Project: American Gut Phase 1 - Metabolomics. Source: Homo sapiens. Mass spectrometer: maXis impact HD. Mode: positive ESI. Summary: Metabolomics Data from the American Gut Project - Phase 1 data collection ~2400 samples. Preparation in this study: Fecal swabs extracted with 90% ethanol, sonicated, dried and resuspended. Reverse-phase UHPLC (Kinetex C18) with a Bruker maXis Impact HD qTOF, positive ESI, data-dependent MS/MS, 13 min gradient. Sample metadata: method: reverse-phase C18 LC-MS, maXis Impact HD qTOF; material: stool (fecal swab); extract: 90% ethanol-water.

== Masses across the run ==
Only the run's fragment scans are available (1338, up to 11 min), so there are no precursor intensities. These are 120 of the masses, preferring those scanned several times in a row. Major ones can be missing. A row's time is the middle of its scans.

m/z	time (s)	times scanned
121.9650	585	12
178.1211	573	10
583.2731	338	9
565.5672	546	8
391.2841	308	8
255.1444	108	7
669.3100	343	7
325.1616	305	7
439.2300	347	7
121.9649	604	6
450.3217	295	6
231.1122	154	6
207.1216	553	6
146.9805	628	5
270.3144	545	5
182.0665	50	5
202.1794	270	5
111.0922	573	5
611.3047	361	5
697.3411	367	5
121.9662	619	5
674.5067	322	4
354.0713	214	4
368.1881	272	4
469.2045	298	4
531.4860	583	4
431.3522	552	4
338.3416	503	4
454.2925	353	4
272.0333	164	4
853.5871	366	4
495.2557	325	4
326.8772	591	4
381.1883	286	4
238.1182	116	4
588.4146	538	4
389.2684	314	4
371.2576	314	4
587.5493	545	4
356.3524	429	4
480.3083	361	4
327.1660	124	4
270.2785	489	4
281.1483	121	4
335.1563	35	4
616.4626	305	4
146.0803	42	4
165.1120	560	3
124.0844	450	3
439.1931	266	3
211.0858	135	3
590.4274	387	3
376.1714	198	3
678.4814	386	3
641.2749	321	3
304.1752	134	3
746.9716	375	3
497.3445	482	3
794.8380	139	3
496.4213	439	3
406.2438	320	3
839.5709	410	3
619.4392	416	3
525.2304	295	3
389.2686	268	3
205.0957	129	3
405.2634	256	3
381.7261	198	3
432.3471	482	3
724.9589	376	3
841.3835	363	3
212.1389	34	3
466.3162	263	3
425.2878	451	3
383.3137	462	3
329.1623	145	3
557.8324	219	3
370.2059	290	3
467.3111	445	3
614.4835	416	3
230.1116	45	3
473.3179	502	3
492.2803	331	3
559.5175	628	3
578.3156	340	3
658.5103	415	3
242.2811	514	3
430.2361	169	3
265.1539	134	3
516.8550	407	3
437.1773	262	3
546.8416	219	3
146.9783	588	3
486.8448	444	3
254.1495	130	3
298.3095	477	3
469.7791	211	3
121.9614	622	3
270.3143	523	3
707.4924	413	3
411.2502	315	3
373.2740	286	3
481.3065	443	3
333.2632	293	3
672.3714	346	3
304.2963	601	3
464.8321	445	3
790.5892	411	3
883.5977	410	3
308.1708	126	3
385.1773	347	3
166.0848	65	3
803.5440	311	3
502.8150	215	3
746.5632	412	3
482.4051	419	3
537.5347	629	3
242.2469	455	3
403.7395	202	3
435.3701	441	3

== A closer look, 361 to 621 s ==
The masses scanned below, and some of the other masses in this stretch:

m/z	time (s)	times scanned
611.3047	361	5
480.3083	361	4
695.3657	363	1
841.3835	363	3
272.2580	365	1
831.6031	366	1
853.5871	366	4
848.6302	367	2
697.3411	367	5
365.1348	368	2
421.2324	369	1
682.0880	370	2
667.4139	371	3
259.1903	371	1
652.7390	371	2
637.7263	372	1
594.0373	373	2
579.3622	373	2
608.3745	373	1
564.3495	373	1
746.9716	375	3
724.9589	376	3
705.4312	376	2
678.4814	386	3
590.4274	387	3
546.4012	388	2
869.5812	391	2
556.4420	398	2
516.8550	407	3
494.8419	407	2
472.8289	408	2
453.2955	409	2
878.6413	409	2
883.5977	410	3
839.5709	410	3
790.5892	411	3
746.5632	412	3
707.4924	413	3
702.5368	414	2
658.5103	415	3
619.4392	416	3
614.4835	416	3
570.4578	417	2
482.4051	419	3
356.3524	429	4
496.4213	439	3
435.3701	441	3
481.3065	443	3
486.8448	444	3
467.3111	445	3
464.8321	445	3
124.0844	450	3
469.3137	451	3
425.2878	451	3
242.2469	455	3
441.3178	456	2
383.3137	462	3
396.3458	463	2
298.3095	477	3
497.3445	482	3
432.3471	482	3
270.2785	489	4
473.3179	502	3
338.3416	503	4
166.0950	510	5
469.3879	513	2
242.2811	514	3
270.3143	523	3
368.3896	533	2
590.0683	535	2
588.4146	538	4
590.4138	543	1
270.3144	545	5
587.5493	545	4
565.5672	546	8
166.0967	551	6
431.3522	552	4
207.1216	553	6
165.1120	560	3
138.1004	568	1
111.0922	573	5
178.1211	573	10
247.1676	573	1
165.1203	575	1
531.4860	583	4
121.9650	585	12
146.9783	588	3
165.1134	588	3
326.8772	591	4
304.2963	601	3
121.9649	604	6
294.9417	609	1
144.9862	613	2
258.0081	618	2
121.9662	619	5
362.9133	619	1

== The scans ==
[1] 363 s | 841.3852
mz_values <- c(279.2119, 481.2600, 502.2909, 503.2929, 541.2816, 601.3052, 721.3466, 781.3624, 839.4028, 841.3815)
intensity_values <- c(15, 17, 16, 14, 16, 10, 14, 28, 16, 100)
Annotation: Losses from the precursor: C2H4O2 to 781.3624. Tentative composition C39H62NaO18+. Another ion of the same compound would help confirm this.

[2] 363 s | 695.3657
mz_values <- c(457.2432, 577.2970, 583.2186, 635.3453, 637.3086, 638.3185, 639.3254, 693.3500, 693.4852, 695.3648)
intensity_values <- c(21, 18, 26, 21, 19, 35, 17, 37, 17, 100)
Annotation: Losses from the precursor: C2H4O2 to 635.3453. Tentative composition C36H55O13+. This scan alone may not settle the call.

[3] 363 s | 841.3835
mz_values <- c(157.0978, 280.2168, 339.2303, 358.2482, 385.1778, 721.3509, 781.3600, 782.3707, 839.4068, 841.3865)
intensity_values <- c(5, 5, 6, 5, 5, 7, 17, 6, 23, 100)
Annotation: Losses from the precursor: C2H4O2 to 781.3600. Tentative composition C39H62NaO18+. Another ion of the same compound would help confirm this.

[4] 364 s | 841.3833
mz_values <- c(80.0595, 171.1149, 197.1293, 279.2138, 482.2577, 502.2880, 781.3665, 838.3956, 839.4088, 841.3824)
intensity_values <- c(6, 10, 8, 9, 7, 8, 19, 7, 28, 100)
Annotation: Tentative composition C39H62NaO18+. Another ion of the same compound would help confirm this.

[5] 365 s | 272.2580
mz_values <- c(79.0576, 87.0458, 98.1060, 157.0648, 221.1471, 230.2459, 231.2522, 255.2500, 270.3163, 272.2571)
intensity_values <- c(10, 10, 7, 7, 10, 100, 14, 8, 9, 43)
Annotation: Losses from the precursor: C2H2O to 230.2459. Tentative composition C16H34NO2+.

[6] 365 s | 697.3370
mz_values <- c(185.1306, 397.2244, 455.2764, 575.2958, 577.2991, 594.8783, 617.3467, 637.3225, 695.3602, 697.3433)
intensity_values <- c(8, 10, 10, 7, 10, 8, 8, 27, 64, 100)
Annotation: Tentative composition C33H54NaO14+. This scan alone may not settle the call.

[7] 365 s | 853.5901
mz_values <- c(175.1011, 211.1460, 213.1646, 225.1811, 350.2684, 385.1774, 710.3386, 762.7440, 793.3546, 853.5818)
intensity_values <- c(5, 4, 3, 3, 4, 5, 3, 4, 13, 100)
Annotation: Tentative composition C42H86NaO15+. Another ion of the same compound would help confirm this.

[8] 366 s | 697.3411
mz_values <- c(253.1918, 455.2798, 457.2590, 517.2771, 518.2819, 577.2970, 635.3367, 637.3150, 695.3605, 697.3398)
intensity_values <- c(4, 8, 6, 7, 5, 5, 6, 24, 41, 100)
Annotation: Losses from the precursor: C6H12O6 to 517.2771. Tentative composition C33H54NaO14+. This scan alone may not settle the call.

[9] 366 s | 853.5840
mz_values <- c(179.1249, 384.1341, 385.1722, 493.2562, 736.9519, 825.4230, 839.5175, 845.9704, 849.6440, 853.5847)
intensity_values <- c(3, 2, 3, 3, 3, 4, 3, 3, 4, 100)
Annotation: Tentative composition C42H86NaO15+. Another ion of the same compound would help confirm this.

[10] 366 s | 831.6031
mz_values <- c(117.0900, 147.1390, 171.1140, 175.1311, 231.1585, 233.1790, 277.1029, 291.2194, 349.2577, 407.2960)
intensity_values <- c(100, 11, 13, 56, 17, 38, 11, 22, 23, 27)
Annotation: Likely CC(O)COC(C)COC(C)COC(C)COC(C)COC(C)COC(C)COC(C)COC(C)COC(C)COC(C)COC(C)COC(C)COC(C)CO (C42H86O15, [M+H]+). Class: Organooxygen compounds. This scan alone may not settle the call.
Ranked candidates for C42H86O15 [M+H]+: CC(O)COC(C)COC(C)COC(C)COC(C)COC(C)COC(C)COC(C)COC(C)COC(C)COC(C)COC(C)COC(C)COC(C)CO 0.71 | other 0.29

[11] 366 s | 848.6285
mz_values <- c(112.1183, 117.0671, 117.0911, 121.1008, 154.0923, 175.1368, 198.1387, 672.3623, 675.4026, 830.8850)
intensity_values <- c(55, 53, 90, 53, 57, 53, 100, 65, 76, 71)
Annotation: Tentative composition C42H90NO15+. Another ion of the same compound would help confirm this. Much of the strong signal is not assigned to this ion.

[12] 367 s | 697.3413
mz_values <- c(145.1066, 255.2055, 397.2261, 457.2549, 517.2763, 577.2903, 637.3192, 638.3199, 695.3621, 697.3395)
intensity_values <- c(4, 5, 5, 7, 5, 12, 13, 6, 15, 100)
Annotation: Losses from the precursor: C2H4O2 to 637.3192, C6H12O6 to 517.2763. Tentative composition C33H54NaO14+. This scan alone may not settle the call.

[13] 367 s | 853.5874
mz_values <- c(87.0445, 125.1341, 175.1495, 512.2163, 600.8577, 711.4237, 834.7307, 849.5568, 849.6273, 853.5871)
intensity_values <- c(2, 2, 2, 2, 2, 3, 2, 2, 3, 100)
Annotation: Elutes with scan 10, and together they fit one molecule, C42H86O15, as [M+H]+ there and [M+Na]+ here. The ion is then C42H86NaO15+.

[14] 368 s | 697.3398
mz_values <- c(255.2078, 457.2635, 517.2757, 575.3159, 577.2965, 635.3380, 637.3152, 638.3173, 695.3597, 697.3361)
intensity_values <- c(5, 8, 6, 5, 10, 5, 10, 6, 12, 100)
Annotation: Losses from the precursor: C2H4O2 to 637.3152, C6H12O6 to 517.2757. Tentative composition C33H54NaO14+.

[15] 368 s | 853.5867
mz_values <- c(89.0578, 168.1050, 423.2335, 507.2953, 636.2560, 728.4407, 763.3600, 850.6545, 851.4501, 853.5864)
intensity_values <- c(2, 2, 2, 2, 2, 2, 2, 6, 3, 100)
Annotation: Elutes with scan 10, and the two masses fit one molecule, C42H86O15, as [M+H]+ there and [M+Na]+ here. The ion is then C42H86NaO15+.

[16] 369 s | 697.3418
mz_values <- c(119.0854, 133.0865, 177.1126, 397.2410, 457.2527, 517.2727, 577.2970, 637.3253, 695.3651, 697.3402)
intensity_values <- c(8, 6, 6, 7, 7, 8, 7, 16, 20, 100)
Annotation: Tentative composition C33H54NaO14+. This scan alone may not settle the call.

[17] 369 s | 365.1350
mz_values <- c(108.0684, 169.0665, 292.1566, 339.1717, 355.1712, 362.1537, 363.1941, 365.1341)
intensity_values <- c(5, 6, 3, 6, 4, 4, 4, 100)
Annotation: Tentative composition C20H22NaO5+. This scan alone may not settle the call.

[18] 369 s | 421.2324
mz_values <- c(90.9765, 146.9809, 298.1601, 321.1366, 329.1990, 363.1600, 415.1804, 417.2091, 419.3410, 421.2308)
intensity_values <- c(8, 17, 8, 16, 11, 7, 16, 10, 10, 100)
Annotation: [M+Na]+ of C18H39O7P; best candidate, uncertain: Tri(butoxyethyl)phosphate, CCCCOCCOP(=O)(OCCOCCCC)OCCOCCCC.

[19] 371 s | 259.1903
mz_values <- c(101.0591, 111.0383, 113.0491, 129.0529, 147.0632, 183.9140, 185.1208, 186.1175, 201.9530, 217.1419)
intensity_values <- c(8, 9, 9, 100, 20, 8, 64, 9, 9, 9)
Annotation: Tentative composition C14H27O4+. The call may need more than this one scan. Much of the strong signal is not assigned to this ion.

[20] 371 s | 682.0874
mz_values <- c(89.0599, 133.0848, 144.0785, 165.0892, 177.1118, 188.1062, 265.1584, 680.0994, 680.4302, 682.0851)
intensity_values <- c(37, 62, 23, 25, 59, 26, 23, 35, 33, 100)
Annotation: Low-mass fragments fit 89.0599 C4H9O2+.

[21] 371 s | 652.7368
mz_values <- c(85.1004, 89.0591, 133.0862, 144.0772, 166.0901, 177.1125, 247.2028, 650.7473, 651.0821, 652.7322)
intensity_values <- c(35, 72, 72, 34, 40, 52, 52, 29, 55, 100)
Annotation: Low-mass fragments fit 133.0862 C6H13O3+, 89.0591 C4H9O2+, 85.1004 C6H13+.

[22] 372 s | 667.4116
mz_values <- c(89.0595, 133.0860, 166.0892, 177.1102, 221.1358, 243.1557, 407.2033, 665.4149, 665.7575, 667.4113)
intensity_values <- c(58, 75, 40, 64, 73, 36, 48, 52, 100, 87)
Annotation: Low-mass fragments fit 133.0860 C6H13O3+, 89.0595 C4H9O2+.

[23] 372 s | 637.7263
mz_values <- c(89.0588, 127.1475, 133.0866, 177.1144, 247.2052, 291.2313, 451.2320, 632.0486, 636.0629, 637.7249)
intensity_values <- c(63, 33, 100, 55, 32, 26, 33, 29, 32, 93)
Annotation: Low-mass fragments fit 133.0866 C6H13O3+, 127.1475 C9H19+, 89.0588 C4H9O2+.

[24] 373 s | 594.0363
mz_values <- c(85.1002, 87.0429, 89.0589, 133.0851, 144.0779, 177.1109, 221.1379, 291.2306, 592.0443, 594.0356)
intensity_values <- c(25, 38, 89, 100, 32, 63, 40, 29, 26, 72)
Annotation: Low-mass fragments fit 89.0589 C4H9O2+, 85.1002 C6H13+.

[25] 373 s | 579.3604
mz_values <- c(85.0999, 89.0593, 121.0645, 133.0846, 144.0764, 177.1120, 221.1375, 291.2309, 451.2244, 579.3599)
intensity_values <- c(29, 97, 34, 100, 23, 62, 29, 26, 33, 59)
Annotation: Low-mass fragments fit 89.0593 C4H9O2+.

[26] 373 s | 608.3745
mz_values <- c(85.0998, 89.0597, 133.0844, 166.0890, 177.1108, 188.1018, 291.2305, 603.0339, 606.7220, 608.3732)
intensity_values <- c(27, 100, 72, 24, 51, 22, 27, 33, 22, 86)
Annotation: Low-mass fragments fit 89.0597 C4H9O2+.

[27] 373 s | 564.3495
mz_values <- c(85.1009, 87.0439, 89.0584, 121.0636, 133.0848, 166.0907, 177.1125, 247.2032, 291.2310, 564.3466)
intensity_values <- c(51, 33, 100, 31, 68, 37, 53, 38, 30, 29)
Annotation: Low-mass fragments fit 87.0439 C4H7O2+, 85.1009 C6H13+.

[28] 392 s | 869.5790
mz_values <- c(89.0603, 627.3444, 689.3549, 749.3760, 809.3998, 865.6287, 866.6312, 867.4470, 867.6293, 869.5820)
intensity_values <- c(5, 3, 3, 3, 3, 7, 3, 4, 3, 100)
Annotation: Tentative composition C42H86NaO16+. Another ion of the same compound would help confirm this.

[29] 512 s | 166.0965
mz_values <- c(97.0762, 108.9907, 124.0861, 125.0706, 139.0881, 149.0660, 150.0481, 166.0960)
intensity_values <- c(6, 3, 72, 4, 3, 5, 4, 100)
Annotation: Ion C8H12N3O+, likely [M+H]+ of C8H11N3O; structure open.

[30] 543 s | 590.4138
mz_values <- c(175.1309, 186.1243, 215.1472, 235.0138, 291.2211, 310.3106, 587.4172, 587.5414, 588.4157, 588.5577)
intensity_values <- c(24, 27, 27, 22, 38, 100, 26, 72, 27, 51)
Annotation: Unassigned.

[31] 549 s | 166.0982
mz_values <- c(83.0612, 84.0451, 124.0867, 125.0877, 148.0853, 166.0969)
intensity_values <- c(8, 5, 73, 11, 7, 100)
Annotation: Ion C8H12N3O+, likely [M+H]+ of C8H11N3O; structure open. Class: Organonitrogen compounds.
Ranked candidates for C8H11N3O [M+H]+: N-(4,6-dimethylpyrimidin-2-yl)acetamide, CC(=O)Nc1nc(C)cc(C)n1 0.05 | N-(2,5-dimethylpyrimidin-4-yl)acetamide, CC(=O)Nc1nc(C)ncc1C (in silico) 0.05 | other 0.90

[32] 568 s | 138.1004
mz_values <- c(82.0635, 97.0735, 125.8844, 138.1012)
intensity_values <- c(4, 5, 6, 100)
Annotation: Tentative composition C5H13N3Na+.
Ranked candidates for C5H13N3 [M+Na]+: 1-Amino-4-methylpiperazine, CN1CCN(N)CC1 0.16 | other 0.84

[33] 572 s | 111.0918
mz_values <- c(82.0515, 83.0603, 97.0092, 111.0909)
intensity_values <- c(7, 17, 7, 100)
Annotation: Ion formula C6H11N2+; adduct and structure open.

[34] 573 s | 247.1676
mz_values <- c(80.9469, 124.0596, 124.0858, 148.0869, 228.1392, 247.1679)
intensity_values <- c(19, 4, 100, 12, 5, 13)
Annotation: Ion formula C12H19N6+; adduct and structure open.

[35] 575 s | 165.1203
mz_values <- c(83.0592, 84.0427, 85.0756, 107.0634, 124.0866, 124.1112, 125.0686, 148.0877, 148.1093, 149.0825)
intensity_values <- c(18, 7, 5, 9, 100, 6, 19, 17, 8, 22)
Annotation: Unassigned.

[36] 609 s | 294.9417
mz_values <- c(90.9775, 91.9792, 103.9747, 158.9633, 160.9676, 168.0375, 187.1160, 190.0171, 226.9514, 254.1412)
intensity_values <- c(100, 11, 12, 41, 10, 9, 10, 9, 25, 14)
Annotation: Likely salt cluster ion.

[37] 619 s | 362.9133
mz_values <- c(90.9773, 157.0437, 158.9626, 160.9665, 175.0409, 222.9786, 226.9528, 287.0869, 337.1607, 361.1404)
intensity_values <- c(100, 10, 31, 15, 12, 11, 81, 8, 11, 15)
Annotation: Likely inorganic or metal-containing ion.

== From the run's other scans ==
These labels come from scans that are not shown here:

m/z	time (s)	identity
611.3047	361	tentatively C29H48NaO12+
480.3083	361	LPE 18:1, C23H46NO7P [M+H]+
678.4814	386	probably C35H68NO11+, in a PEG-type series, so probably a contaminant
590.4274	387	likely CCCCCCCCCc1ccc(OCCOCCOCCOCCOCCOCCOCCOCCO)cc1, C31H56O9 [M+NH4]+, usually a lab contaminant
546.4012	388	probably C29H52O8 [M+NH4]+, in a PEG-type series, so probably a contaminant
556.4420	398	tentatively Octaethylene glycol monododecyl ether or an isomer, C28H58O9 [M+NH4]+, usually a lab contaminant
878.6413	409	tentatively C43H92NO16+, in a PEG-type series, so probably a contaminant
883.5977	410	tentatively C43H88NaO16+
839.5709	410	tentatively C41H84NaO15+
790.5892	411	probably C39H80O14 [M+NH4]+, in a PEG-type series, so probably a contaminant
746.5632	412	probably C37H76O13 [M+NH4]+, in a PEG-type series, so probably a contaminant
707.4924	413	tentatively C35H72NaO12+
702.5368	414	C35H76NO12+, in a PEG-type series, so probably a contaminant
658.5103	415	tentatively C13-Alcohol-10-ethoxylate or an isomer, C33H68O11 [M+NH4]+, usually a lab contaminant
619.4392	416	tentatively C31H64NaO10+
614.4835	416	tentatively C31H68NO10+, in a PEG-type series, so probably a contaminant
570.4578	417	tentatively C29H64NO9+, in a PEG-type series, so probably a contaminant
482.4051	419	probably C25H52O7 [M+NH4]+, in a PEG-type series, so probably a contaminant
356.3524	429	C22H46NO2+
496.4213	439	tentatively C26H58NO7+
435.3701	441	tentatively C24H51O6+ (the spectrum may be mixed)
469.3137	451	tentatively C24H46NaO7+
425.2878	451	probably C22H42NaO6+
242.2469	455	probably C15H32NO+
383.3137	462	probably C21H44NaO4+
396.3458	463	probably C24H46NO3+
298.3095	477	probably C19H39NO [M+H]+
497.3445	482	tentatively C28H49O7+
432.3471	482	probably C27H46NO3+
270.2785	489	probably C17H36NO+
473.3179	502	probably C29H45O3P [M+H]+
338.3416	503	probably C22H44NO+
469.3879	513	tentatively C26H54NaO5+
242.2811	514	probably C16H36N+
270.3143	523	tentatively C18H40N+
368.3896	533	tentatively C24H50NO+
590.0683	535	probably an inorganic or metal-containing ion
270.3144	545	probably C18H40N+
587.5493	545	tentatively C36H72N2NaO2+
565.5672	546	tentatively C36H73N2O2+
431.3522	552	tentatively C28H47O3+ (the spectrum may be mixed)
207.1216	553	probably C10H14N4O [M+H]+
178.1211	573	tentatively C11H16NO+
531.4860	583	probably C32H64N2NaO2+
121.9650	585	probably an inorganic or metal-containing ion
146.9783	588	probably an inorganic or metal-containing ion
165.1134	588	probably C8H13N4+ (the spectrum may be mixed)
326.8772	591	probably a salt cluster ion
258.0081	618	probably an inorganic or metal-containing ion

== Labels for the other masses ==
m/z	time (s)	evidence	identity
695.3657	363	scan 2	tentatively C36H55O13+
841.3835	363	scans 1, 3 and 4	tentatively C39H62NaO18+
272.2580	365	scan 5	tentatively C16H34NO2+
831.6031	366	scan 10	likely CC(O)COC(C)COC(C)COC(C)COC(C)COC(C)COC(C)COC(C)COC(C)COC(C)COC(C)COC(C)COC(C)COC(C)CO, C42H86O15 [M+H]+, usually a lab contaminant
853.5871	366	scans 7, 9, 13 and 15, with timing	probably [M+Na]+ of the molecule that gives 831.6031 (C42H86O15), usually a lab contaminant
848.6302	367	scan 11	tentatively C42H90NO15+ (the spectrum may be mixed)
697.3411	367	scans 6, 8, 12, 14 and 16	tentatively C33H54NaO14+
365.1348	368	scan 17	tentatively C20H22NaO5+
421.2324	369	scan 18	tentatively Tri(butoxyethyl)phosphate, C18H39O7P [M+Na]+, usually a lab contaminant
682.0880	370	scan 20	not assigned
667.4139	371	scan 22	not assigned
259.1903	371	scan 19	tentatively C14H27O4+ (the spectrum may be mixed)
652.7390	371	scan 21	not assigned
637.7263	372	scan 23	not assigned
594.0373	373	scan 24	not assigned
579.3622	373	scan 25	not assigned
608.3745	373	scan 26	not assigned
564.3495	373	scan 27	not assigned
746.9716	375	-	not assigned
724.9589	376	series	probably an ethoxylated polymer, in a series with steps of C2H4O
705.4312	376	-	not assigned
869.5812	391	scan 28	tentatively C42H86NaO16+
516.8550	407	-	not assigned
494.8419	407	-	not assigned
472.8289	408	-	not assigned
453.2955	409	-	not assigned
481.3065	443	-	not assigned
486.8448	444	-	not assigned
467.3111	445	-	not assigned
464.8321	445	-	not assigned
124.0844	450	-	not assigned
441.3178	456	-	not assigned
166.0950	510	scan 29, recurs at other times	probably C8H11N3O [M+H]+ (perhaps background, or a peak's tail)
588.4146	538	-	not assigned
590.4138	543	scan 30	not assigned
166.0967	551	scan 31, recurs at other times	probably C8H11N3O [M+H]+ (perhaps background, or a peak's tail)
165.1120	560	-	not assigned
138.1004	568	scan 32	tentatively C5H13N3Na+
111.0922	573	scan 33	C6H11N2+
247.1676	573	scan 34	C12H19N6+
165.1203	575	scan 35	not assigned
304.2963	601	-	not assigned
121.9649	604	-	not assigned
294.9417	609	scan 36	probably a salt cluster ion
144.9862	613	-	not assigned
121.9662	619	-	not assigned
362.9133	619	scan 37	probably an inorganic or metal-containing ion

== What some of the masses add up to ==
- At 366 s, 2 masses probably come from one molecule, likely CC(O)COC(C)COC(C)COC(C)COC(C)COC(C)COC(C)COC(C)COC(C)COC(C)COC(C)COC(C)COC(C)COC(C)CO (C42H86O15), usually a lab contaminant: 831.6031 [M+H]+ and 853.5871 [M+Na]+.